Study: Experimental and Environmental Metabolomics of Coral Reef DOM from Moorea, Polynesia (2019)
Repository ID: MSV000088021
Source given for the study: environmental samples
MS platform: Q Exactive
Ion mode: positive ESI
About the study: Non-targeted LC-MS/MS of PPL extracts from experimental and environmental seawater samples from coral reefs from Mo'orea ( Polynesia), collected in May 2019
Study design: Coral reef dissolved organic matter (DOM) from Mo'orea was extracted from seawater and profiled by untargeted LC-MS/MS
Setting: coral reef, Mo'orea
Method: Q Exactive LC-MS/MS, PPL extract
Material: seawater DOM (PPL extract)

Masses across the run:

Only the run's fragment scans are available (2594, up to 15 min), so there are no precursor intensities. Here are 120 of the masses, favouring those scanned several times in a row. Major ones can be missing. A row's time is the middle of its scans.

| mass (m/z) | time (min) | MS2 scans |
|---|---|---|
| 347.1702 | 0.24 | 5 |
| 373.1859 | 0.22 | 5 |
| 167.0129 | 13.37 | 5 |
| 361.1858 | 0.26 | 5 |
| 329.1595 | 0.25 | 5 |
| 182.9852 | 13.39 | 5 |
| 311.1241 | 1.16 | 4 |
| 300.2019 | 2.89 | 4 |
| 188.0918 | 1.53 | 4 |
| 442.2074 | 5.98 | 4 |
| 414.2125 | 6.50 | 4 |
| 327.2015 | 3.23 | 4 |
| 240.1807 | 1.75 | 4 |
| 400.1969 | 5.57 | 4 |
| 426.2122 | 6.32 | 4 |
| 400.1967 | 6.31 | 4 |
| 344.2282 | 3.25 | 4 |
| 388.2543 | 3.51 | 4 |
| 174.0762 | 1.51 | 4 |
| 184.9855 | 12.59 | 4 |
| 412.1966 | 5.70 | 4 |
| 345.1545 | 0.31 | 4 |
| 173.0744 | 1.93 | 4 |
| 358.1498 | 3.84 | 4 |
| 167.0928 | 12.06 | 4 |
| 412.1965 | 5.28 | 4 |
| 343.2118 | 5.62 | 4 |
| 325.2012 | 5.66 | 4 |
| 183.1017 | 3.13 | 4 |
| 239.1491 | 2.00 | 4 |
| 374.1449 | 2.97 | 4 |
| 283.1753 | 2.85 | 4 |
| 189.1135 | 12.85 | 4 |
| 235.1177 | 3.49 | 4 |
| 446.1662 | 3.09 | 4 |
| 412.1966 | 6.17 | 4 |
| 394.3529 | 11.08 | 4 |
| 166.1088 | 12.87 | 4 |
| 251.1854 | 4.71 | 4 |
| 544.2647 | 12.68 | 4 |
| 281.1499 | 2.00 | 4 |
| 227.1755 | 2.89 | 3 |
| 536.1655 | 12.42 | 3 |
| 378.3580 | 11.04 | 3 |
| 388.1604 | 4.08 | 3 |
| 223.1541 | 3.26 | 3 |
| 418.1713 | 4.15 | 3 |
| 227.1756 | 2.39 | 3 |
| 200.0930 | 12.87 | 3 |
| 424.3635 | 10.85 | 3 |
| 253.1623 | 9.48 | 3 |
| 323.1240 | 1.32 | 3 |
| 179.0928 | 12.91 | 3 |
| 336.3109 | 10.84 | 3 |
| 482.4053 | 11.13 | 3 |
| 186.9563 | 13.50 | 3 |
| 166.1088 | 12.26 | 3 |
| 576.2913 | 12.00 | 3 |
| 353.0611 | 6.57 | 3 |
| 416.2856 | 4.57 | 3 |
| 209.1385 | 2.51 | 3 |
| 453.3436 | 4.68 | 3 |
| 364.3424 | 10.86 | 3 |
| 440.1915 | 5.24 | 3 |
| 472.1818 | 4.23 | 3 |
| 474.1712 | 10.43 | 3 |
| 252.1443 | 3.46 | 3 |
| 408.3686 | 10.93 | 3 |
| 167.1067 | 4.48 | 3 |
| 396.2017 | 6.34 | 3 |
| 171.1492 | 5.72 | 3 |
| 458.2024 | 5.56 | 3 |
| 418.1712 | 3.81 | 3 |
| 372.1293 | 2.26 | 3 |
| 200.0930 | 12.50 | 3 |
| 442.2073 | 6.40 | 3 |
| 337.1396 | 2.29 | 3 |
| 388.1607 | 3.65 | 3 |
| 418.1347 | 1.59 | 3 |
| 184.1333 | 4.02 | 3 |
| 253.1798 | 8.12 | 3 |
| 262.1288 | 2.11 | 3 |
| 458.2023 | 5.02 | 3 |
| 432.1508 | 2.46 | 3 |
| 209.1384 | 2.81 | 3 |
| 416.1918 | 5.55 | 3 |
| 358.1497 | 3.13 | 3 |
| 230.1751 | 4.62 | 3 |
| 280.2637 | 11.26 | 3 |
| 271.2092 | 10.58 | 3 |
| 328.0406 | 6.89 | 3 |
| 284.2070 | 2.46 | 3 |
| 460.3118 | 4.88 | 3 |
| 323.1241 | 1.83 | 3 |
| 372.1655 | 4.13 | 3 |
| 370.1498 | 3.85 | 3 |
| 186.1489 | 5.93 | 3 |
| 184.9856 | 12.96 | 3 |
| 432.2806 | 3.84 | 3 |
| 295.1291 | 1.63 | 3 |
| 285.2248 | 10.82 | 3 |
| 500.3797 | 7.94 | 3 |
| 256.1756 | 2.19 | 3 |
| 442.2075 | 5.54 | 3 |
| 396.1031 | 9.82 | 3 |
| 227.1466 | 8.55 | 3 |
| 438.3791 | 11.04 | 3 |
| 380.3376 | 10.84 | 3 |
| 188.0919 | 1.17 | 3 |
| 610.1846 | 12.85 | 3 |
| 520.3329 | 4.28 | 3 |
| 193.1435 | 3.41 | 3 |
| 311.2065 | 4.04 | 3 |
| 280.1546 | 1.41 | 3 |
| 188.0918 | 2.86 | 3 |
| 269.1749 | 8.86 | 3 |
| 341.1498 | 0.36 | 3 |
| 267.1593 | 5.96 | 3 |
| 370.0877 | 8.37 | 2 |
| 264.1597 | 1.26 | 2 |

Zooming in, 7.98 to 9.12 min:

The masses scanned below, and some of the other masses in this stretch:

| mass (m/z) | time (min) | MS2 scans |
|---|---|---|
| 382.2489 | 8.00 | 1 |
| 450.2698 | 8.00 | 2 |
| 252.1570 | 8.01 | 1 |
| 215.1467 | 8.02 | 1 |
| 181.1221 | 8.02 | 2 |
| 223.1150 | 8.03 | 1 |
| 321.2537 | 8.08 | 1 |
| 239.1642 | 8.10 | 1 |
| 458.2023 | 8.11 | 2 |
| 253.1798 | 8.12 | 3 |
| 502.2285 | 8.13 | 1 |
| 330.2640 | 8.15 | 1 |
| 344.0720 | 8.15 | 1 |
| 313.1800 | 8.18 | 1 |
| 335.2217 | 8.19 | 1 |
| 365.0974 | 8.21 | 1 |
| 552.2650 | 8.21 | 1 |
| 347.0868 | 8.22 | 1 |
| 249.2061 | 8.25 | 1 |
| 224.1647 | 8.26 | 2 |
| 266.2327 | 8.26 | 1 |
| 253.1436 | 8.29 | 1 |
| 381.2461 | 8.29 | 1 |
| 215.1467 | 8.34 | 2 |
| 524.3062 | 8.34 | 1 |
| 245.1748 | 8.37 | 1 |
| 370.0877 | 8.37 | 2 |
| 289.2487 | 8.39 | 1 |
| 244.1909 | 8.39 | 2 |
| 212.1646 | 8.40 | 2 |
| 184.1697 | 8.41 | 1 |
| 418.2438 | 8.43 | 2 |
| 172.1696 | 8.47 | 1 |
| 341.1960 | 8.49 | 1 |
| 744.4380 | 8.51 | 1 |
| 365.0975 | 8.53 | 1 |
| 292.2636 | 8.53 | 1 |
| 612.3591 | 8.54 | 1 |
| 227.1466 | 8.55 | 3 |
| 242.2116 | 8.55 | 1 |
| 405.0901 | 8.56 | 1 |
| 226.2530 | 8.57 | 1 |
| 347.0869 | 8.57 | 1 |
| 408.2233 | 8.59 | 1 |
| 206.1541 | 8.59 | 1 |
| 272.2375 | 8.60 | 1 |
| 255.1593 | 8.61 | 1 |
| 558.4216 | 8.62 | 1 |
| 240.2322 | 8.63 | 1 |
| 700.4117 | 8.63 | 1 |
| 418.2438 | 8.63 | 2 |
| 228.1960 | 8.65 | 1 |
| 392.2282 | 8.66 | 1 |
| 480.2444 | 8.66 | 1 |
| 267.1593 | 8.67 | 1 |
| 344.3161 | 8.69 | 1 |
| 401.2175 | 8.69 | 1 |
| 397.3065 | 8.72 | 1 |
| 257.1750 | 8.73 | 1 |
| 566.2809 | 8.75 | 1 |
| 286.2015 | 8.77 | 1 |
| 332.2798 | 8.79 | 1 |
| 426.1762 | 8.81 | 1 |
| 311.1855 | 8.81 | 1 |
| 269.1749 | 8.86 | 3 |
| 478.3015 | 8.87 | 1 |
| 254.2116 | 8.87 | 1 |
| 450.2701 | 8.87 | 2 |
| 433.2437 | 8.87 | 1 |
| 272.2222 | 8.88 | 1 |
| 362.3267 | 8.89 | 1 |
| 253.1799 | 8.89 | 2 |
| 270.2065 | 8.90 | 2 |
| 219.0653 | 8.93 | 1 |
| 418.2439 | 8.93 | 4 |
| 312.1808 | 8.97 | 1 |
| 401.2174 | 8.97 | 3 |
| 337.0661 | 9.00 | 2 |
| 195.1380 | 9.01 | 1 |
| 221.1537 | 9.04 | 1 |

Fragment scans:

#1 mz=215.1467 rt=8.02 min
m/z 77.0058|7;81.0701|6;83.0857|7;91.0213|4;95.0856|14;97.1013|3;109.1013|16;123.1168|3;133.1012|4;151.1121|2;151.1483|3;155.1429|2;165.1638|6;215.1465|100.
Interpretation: C12H23OS+; most likely C12H22OS as [M+H]+. No structure assigned.
Peaks:
215.1465: precursor
165.1638: C12H21+
155.1429: C10H19O+
151.1483: C11H19+
151.1121: C10H15O+
133.1012: C10H13+
123.1168: C9H15+
109.1013: C8H13+
97.1013: C7H13+
95.0856: C7H11+
91.0213: C3H7OS+
83.0857: C6H11+
81.0701: C6H9+
77.0058: C2H5OS+

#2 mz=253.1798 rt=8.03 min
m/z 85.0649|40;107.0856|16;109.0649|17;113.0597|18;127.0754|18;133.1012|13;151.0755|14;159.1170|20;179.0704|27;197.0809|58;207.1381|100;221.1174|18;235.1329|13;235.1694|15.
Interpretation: C15H25O3+; most likely C15H24O3 as [M+H]+. No structure assigned.
Peaks:
235.1694: C15H23O2+
207.1381: C13H19O2+
159.1170: C12H15+
151.0755: C9H11O2+
133.1012: C10H13+
127.0754: C7H11O2+
113.0597: C6H9O2+
109.0649: C7H9O+
107.0856: C8H11+
85.0649: C5H9O+

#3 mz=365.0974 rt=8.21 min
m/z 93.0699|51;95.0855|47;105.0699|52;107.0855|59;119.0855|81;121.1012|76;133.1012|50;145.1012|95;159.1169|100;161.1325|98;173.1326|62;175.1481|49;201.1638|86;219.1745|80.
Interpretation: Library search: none. Candidate ion formulas, none certain: C19H22ClO3S+, score 0.47; C16H17N2O8+, score 0.19. Fragments with one fitting formula: 161.1325 C12H17+, 159.1169 C12H15+, 145.1012 C11H13+, 133.1012 C10H13+, 121.1012 C9H13+, 119.0855 C9H11+, 107.0855 C8H11+, 105.0699 C8H9+, 95.0855 C7H11+, 93.0699 C7H9+.

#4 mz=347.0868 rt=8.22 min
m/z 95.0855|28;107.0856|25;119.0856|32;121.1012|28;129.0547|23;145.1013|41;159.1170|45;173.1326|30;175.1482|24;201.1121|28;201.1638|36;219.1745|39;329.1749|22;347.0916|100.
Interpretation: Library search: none. Formula: undetermined. Fragments with one fitting formula: 145.1013 C11H13+, 129.0547 C6H9O3+, 121.1012 C9H13+, 119.0856 C9H11+, 107.0856 C8H11+, 95.0855 C7H11+.

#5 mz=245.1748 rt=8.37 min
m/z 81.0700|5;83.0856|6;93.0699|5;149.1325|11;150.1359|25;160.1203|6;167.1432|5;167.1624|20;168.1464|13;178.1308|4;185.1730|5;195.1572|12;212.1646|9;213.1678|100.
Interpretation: Best ion formula, uncertain: C13H25O4+. Some main peaks are unassigned, so the spectrum may be mixed.

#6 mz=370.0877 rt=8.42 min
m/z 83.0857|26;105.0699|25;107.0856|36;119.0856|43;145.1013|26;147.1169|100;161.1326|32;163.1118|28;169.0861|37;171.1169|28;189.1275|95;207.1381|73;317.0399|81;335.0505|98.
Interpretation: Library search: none. Candidate ion formulas, none certain: C17H21ClNO4S+, score 0.37. Neutral losses: H2O + NH3 to 335.0505. Fragments with one fitting formula: 169.0861 C9H13O3+, 163.1118 C11H15O+, 161.1326 C12H17+, 147.1169 C11H15+, 145.1013 C11H13+, 119.0856 C9H11+, 107.0856 C8H11+, 105.0699 C8H9+, 83.0857 C6H11+.

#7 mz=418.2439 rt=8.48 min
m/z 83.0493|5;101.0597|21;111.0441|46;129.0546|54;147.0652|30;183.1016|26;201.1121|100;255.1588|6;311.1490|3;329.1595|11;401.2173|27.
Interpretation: Formula C20H32O8, ion [M+NH4]+. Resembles (AA-BD)2 cylic (O=C1CCCCC(=O)OCCCCOC(=O)CCCCC(=O)OCCCCO1) but not peak for peak; possibly an isomer.
Peaks:
401.2173: C20H33O8+
255.1588: C14H23O4+
201.1121: C10H17O4+
183.1016: C10H15O3+
147.0652: C6H11O4+
129.0546: C6H9O3+
111.0441: C6H7O2+
101.0597: C5H9O2+
83.0493: C5H7O+

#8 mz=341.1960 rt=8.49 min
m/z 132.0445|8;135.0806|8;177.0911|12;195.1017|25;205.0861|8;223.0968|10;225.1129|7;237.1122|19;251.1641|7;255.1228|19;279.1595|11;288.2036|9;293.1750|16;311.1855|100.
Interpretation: Best ion formula, uncertain: C18H29O6+.
Ranked candidates for C18H28O6 [M+H]+:
COC(=O)CC1OC2OC3(C)CCC4C(C)CCC(C1C)C24OO3: 13%
something else: 87%
Peaks:
311.1855: C17H27O5+
293.1750: C17H25O4+
279.1595: C16H23O4+
255.1228: C13H19O5+
251.1641: C15H23O3+
237.1122: C13H17O4+
225.1129: C12H17O4+
223.0968: C12H15O4+
195.1017: C11H15O3+
177.0911: C11H13O2+
135.0806: C9H11O+

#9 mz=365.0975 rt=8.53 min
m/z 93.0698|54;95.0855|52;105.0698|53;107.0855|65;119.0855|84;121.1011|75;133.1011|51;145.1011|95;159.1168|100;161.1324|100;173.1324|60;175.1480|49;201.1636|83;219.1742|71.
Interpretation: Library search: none. Candidate ion formulas, none certain: C19H22ClO3S+, score 0.43; C16H17N2O8+, score 0.31; C18H22O4PS+, score 0.09. Fragments with one fitting formula: 161.1324 C12H17+, 159.1168 C12H15+, 145.1011 C11H13+, 133.1011 C10H13+, 121.1011 C9H13+, 119.0855 C9H11+, 107.0855 C8H11+, 105.0698 C8H9+, 95.0855 C7H11+, 93.0698 C7H9+.

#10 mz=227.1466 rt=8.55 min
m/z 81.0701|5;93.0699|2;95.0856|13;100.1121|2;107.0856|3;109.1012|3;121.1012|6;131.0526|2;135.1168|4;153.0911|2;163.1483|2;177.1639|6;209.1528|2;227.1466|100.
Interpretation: C13H23OS+; most likely C13H22OS as [M+H]+. No structure assigned.
Peaks:
227.1466: precursor
177.1639: C13H21+
163.1483: C12H19+
135.1168: C10H15+
131.0526: C6H11OS+
121.1012: C9H13+
109.1012: C8H13+
107.0856: C8H11+
95.0856: C7H11+
93.0699: C7H9+
81.0701: C6H9+

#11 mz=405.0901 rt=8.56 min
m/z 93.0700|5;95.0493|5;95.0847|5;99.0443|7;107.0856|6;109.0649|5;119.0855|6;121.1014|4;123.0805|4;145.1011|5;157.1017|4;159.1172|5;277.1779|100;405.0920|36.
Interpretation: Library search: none. Formula: undetermined. Fragments with one fitting formula: 159.1172 C12H15+, 119.0855 C9H11+, 107.0856 C8H11+, 99.0443 C5H7O2+.

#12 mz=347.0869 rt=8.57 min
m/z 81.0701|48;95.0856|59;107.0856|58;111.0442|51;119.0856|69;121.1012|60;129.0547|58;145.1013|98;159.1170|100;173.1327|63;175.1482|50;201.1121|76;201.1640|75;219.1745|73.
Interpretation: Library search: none. Candidate ion formulas, none certain: C12H21NaO8P+, score 0.30. Fragments with one fitting formula: 145.1013 C11H13+, 129.0547 C6H9O3+, 121.1012 C9H13+, 119.0856 C9H11+, 111.0442 C6H7O2+, 107.0856 C8H11+, 95.0856 C7H11+, 81.0701 C6H9+.

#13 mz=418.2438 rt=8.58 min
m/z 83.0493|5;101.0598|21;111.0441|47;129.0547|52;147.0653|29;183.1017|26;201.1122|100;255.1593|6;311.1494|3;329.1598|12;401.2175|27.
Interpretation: Formula C20H32O8, ion [M+NH4]+. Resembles (AA-BD)2 cylic (C1CCOC(=O)CCCCC(=O)OCCCCOC(=O)CCCCC(=O)OC1) but not peak for peak; possibly an isomer.
Peaks:
401.2175: C20H33O8+
255.1593: C14H23O4+
201.1122: C10H17O4+
183.1017: C10H15O3+
147.0653: C6H11O4+
129.0547: C6H9O3+
111.0441: C6H7O2+
101.0598: C5H9O2+
83.0493: C5H7O+

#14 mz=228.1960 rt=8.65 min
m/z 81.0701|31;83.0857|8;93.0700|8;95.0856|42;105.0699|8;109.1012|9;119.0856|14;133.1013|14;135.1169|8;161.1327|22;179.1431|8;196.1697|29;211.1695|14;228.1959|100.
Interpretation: C13H26NO2+; most likely C13H25NO2 as [M+H]+. No structure assigned.
Peaks:
228.1959: precursor
211.1695: C13H23O2+
196.1697: C12H22NO+
179.1431: C12H19O+
161.1327: C12H17+
135.1169: C10H15+
133.1013: C10H13+
119.0856: C9H11+
109.1012: C8H13+
105.0699: C8H9+
95.0856: C7H11+
93.0700: C7H9+
83.0857: C6H11+
81.0701: C6H9+

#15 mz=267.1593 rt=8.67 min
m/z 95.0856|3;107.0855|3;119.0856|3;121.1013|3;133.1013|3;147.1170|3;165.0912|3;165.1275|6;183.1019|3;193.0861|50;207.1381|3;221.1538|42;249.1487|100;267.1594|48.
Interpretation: C15H23O4+; most likely C15H22O4 as [M+H]+. No structure assigned.
Ranked candidates for C15H22O4 [M+H]+:
Humulinic acid A, CC(C)=CCC1C(O)=C(C(=O)CC(C)C)C(=O)C1O: 4%
CCC(C)C(=O)C1C(=O)C(C)=C(OC)C(C)(C)C1=O: 3%
CC(C)C1C2=C(OC1O)C(C)(C)C(=O)C(C)(C)C2=O: 3%
something else: 90%
Peaks:
267.1594: precursor
249.1487: C15H21O3+
221.1538: C14H21O2+
193.0861: C11H13O3+
165.1275: C11H17O+

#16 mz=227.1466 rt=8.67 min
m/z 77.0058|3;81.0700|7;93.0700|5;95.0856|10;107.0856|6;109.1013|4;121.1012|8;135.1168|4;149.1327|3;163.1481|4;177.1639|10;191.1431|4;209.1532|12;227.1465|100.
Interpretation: C13H23OS+; most likely C13H22OS as [M+H]+. No structure assigned.
Peaks:
227.1465: precursor
191.1431: C13H19O+
177.1639: C13H21+
163.1481: C12H19+
149.1327: C11H17+
135.1168: C10H15+
121.1012: C9H13+
109.1013: C8H13+
107.0856: C8H11+
95.0856: C7H11+
93.0700: C7H9+
81.0700: C6H9+
77.0058: C2H5OS+

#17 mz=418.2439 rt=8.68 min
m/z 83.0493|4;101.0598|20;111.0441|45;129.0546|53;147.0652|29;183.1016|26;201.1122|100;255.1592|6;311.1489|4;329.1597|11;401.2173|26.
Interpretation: C20H32O8, [M+NH4]+: (AA-BD)2 cylic or an isomer (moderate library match). O=C1CCCCC(=O)OCCCCOC(=O)CCCCC(=O)OCCCCO1.
Peaks:
401.2173: C20H33O8+
255.1592: C14H23O4+
201.1122: C10H17O4+
183.1016: C10H15O3+
147.0652: C6H11O4+
129.0546: C6H9O3+
111.0441: C6H7O2+
101.0598: C5H9O2+
83.0493: C5H7O+

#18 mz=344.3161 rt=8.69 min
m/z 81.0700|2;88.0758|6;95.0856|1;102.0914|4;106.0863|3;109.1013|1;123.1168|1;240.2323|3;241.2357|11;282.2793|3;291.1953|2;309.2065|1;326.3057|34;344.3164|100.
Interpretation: Composition C20H42NO3+; not identified further.
Peaks:
344.3164: precursor
326.3057: C20H40NO2+
282.2793: C18H36NO+
240.2323: C15H30NO+
81.0700: C6H9+

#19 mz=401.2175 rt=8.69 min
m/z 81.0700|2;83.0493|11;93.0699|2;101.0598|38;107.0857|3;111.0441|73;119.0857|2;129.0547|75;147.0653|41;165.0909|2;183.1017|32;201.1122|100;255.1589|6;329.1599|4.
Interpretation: Composition C20H33O8+; not identified further. Likely class: Carboxylic acids and derivatives.
Peaks:
255.1589: C14H23O4+
201.1122: C10H17O4+
183.1017: C10H15O3+
147.0653: C6H11O4+
129.0547: C6H9O3+
111.0441: C6H7O2+
101.0598: C5H9O2+
83.0493: C5H7O+

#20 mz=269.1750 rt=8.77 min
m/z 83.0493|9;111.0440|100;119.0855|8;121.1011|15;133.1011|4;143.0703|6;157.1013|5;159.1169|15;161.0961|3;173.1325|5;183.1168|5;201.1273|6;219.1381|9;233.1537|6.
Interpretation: C15H25O4+; most likely C15H24O4 as [M+H]+. No structure assigned.
Peaks:
233.1537: C15H21O2+
219.1381: C14H19O2+
201.1273: C14H17O+
183.1168: C14H15+
173.1325: C13H17+
159.1169: C12H15+
157.1013: C12H13+
143.0703: C7H11O3+
133.1011: C10H13+
121.1011: C9H13+
119.0855: C9H11+
111.0440: C6H7O2+
83.0493: C5H7O+

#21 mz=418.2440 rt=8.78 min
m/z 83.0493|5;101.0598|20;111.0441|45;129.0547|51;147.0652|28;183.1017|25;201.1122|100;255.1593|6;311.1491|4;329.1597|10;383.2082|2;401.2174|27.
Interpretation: Level 3: C20H32O8 | [M+NH4]+ | (AA-BD)2 cylic or isomer | O=C1CCCCC(=O)OCCCCOC(=O)CCCCC(=O)OCCCCO1.
Peaks:
401.2174: C20H33O8+
255.1593: C14H23O4+
201.1122: C10H17O4+
183.1017: C10H15O3+
147.0652: C6H11O4+
129.0547: C6H9O3+
111.0441: C6H7O2+
101.0598: C5H9O2+
83.0493: C5H7O+

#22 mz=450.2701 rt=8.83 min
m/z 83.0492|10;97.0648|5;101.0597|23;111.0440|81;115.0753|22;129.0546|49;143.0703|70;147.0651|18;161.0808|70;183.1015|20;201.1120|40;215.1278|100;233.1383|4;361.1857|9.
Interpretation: C21H40NO9+; most likely C21H36O9 as [M+NH4]+. No structure assigned.
Peaks:
361.1857: C17H29O8+
215.1278: C11H19O4+
201.1120: C10H17O4+
183.1015: C10H15O3+
161.0808: C7H13O4+
147.0651: C6H11O4+
143.0703: C7H11O3+
129.0546: C6H9O3+
115.0753: C6H11O2+
111.0440: C6H7O2+
101.0597: C5H9O2+
97.0648: C6H9O+
83.0492: C5H7O+

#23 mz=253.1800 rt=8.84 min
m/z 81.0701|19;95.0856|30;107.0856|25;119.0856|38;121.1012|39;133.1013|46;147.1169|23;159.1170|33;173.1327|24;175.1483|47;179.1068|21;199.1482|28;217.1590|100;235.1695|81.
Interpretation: Composition C15H25O3+; not identified further.
Peaks:
235.1695: C15H23O2+
217.1590: C15H21O+
199.1482: C15H19+
179.1068: C11H15O2+
175.1483: C13H19+
173.1327: C13H17+
159.1170: C12H15+
147.1169: C11H15+
133.1013: C10H13+
121.1012: C9H13+
119.0856: C9H11+
107.0856: C8H11+
95.0856: C7H11+
81.0701: C6H9+

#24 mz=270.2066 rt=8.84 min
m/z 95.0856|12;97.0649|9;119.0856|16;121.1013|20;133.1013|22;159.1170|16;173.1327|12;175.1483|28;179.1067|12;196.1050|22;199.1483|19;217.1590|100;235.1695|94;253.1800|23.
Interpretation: C15H28NO3+; most likely C15H24O3 as [M+NH4]+. No structure assigned.
Peaks:
253.1800: C15H25O3+
235.1695: C15H23O2+
217.1590: C15H21O+
199.1483: C15H19+
175.1483: C13H19+
173.1327: C13H17+
159.1170: C12H15+
133.1013: C10H13+
121.1013: C9H13+
119.0856: C9H11+
97.0649: C6H9O+
95.0856: C7H11+

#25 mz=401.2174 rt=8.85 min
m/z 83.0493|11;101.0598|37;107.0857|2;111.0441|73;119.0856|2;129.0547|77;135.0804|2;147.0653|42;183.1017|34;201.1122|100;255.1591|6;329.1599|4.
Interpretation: Composition C20H33O8+; not identified further.
Peaks:
255.1591: C14H23O4+
201.1122: C10H17O4+
183.1017: C10H15O3+
147.0653: C6H11O4+
129.0547: C6H9O3+
111.0441: C6H7O2+
101.0598: C5H9O2+
83.0493: C5H7O+

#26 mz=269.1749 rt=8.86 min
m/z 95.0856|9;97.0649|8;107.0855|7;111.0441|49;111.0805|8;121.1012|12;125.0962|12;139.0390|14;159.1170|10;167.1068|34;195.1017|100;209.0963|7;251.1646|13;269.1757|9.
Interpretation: Composition C15H25O4+; not identified further.
Peaks:
269.1757: precursor
251.1646: C15H23O3+
195.1017: C11H15O3+
167.1068: C10H15O2+
159.1170: C12H15+
139.0390: C7H7O3+
125.0962: C8H13O+
121.1012: C9H13+
111.0805: C7H11O+
111.0441: C6H7O2+
107.0855: C8H11+
97.0649: C6H9O+
95.0856: C7H11+

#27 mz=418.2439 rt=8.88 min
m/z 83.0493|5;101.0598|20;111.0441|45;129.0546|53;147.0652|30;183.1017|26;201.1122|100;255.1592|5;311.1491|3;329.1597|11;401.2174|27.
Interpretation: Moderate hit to (AA-BD)2 cylic, O=C1CCCCC(=O)OCCCCOC(=O)CCCCC(=O)OCCCCO1; C20H32O8 as [M+NH4]+. The formula is firmer than the structure.
Peaks:
401.2174: C20H33O8+
255.1592: C14H23O4+
201.1122: C10H17O4+
183.1017: C10H15O3+
147.0652: C6H11O4+
129.0546: C6H9O3+
111.0441: C6H7O2+
101.0598: C5H9O2+
83.0493: C5H7O+

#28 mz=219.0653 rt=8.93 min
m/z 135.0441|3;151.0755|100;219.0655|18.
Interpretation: Best ion formula, uncertain: C12H11O4+.

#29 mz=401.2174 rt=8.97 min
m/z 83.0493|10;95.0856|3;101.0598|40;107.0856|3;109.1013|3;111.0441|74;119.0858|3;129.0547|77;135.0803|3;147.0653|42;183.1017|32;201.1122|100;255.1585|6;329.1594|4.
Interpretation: Composition C20H33O8+; not identified further.
Peaks:
255.1585: C14H23O4+
201.1122: C10H17O4+
183.1017: C10H15O3+
147.0653: C6H11O4+
129.0547: C6H9O3+
111.0441: C6H7O2+
101.0598: C5H9O2+
83.0493: C5H7O+

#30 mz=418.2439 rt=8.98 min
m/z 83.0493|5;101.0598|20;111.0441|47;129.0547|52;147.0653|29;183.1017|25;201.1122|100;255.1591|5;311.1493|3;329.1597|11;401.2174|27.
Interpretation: [M+NH4]+ of C20H32O8. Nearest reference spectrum (AA-BD)2 cylic, O=C1CCCCC(=O)OCCCCOC(=O)CCCCC(=O)OCCCCO1; the fit is partial, so an isomer is as likely.
Peaks:
401.2174: C20H33O8+
255.1591: C14H23O4+
201.1122: C10H17O4+
183.1017: C10H15O3+
147.0653: C6H11O4+
129.0547: C6H9O3+
111.0441: C6H7O2+
101.0598: C5H9O2+
83.0493: C5H7O+

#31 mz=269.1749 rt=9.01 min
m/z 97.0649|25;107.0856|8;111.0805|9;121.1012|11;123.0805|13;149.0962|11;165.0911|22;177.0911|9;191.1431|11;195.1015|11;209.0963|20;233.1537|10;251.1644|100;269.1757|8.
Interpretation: Composition C15H25O4+; not identified further.
Peaks:
269.1757: precursor
251.1644: C15H23O3+
233.1537: C15H21O2+
195.1015: C11H15O3+
191.1431: C13H19O+
165.0911: C10H13O2+
149.0962: C10H13O+
123.0805: C8H11O+
121.1012: C9H13+
111.0805: C7H11O+
107.0856: C8H11+
97.0649: C6H9O+

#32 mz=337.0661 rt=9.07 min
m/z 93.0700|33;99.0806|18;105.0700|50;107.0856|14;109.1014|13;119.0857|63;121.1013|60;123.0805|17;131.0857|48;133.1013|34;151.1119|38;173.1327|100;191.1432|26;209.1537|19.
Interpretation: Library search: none. Candidate ion formulas, none certain: C14H18BrN4O+, score 0.10; C17H18ClO3S+, score 0.08. Fragments with one fitting formula: 133.1013 C10H13+, 131.0857 C10H11+, 123.0805 C8H11O+, 121.1013 C9H13+, 119.0857 C9H11+, 109.1014 C8H13+, 107.0856 C8H11+, 105.0700 C8H9+, 99.0806 C6H11O+, 93.0700 C7H9+.

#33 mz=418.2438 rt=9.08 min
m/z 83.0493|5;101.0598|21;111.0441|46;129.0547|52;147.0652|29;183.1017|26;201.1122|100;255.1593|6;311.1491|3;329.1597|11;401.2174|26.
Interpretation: Tentative: (AA-BD)2 cylic (C20H32O8, [M+NH4]+), O=C1CCCCC(=O)OCCCCOC(=O)CCCCC(=O)OCCCCO1, or a close isomer.
Peaks:
401.2174: C20H33O8+
255.1593: C14H23O4+
201.1122: C10H17O4+
183.1017: C10H15O3+
147.0652: C6H11O4+
129.0547: C6H9O3+
111.0441: C6H7O2+
101.0598: C5H9O2+
83.0493: C5H7O+

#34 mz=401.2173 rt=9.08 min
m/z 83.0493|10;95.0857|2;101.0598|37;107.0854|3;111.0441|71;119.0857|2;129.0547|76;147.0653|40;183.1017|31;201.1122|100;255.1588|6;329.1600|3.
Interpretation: Composition C20H33O8+; not identified further. Likely class: Carboxylic acids and derivatives.
Peaks:
255.1588: C14H23O4+
201.1122: C10H17O4+
183.1017: C10H15O3+
147.0653: C6H11O4+
129.0547: C6H9O3+
111.0441: C6H7O2+
101.0598: C5H9O2+
83.0493: C5H7O+

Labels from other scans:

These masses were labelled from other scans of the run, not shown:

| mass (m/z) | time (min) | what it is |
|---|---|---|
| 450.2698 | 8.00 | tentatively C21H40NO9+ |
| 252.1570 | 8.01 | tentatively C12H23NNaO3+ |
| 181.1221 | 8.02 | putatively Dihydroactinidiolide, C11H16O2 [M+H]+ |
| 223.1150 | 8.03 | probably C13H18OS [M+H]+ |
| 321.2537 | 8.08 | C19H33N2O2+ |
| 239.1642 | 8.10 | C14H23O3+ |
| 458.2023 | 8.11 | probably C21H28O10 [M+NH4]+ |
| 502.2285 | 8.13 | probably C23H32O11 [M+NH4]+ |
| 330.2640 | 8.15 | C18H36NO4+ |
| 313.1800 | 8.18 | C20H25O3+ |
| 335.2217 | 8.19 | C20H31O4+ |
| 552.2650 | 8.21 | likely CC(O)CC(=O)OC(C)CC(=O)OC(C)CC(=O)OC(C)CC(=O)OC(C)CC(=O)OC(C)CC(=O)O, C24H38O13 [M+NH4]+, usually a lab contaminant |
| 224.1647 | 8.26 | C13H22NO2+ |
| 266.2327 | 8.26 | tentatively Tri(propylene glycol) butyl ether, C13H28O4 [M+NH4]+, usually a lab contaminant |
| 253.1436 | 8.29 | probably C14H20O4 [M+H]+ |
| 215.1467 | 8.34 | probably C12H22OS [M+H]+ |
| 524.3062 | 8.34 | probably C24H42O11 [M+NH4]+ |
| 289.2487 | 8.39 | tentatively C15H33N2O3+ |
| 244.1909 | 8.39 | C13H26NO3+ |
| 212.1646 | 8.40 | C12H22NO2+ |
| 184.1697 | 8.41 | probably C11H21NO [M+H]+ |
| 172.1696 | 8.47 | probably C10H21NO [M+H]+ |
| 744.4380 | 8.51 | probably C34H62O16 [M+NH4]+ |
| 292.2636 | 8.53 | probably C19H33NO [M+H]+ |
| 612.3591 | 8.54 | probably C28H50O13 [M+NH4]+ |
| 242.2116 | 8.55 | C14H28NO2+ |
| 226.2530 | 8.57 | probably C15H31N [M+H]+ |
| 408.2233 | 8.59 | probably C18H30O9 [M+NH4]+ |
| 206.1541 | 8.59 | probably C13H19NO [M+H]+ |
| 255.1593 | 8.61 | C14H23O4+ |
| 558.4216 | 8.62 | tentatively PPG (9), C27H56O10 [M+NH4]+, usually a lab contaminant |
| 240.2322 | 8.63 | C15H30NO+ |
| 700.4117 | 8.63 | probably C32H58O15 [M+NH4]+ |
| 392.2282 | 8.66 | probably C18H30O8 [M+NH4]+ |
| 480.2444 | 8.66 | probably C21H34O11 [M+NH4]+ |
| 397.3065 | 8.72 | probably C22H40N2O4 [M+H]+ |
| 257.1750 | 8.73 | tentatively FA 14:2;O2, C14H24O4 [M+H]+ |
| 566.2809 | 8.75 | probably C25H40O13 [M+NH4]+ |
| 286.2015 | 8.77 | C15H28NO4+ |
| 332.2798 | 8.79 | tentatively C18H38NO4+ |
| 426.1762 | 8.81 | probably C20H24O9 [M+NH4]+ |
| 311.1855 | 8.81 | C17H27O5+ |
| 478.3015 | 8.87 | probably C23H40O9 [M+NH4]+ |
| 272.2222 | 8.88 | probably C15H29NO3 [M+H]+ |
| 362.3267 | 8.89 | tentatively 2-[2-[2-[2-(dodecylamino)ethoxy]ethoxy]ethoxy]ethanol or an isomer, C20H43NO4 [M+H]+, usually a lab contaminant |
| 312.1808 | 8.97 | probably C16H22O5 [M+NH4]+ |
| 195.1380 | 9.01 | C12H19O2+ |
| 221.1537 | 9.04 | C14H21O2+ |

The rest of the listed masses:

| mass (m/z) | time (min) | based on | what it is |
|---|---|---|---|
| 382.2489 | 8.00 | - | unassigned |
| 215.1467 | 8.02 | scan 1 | probably C12H22OS [M+H]+ |
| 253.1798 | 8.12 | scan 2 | probably C15H24O3 [M+H]+ |
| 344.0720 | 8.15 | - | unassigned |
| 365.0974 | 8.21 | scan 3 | unassigned |
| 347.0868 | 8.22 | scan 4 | unassigned |
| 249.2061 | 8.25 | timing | probably [M+H]+ of the molecule that gives 266.2327 (tentatively Tri(propylene glycol) butyl ether), usually a lab contaminant |
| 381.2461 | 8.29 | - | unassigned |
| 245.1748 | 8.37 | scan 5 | tentatively C13H25O4+ (the spectrum may be mixed) |
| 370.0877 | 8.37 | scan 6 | unassigned |
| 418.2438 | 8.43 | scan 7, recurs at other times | tentatively (AA-BD)2 cylic or an isomer, C20H32O8 [M+NH4]+, usually a lab contaminant (perhaps background, or a peak's tail) |
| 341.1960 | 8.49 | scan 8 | tentatively C18H29O6+ |
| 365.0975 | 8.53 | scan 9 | unassigned |
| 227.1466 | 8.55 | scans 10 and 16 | probably C13H22OS [M+H]+ |
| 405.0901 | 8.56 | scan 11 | unassigned |
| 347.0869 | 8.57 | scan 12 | unassigned |
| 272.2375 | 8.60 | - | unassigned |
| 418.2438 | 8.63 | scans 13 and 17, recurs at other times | tentatively (AA-BD)2 cylic or an isomer, C20H32O8 [M+NH4]+, usually a lab contaminant (perhaps background, or a peak's tail) |
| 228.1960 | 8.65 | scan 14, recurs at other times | probably C13H25NO2 [M+H]+ (perhaps background, or a peak's tail) |
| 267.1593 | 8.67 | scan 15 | probably C15H22O4 [M+H]+ |
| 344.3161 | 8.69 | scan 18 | C20H42NO3+ |
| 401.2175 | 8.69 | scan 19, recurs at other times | C20H33O8+ (perhaps background, or a peak's tail) |
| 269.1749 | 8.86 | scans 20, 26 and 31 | probably C15H24O4 [M+H]+ |
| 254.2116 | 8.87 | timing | probably [M+H-H2O]+ of the molecule that gives 272.2222 (C15H29NO3) |
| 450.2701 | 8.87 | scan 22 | probably C21H36O9 [M+NH4]+ |
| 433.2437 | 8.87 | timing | probably [M+H]+ of the molecule that gives 450.2701 (C21H36O9) |
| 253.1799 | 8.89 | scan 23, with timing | probably [M+H]+ of the molecule that gives 270.2065 (C15H24O3) |
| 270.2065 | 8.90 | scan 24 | probably C15H24O3 [M+NH4]+ |
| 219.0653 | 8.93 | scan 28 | tentatively C12H11O4+ |
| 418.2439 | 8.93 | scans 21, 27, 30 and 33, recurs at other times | tentatively (AA-BD)2 cylic or an isomer, C20H32O8 [M+NH4]+, usually a lab contaminant (perhaps background, or a peak's tail) |
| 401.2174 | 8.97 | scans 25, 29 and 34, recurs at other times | C20H33O8+ (perhaps background, or a peak's tail) |
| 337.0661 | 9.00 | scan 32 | unassigned |

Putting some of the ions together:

- At 8.26 min, 2 masses probably come from one molecule, tentatively Tri(propylene glycol) butyl ether (C13H28O4), usually a lab contaminant: 266.2327 [M+NH4]+ and 249.2061 [M+H]+.
- At 8.87 min, 2 masses probably come from one molecule, C21H36O9: 450.2701 [M+NH4]+ and 433.2437 [M+H]+.
- At 8.88 min, 2 masses probably come from one molecule, C15H29NO3: 272.2222 [M+H]+ and 254.2116 [M+H-H2O]+.
- At 8.90 min, 2 masses probably come from one molecule, C15H24O3: 270.2065 [M+NH4]+ and 253.1799 [M+H]+.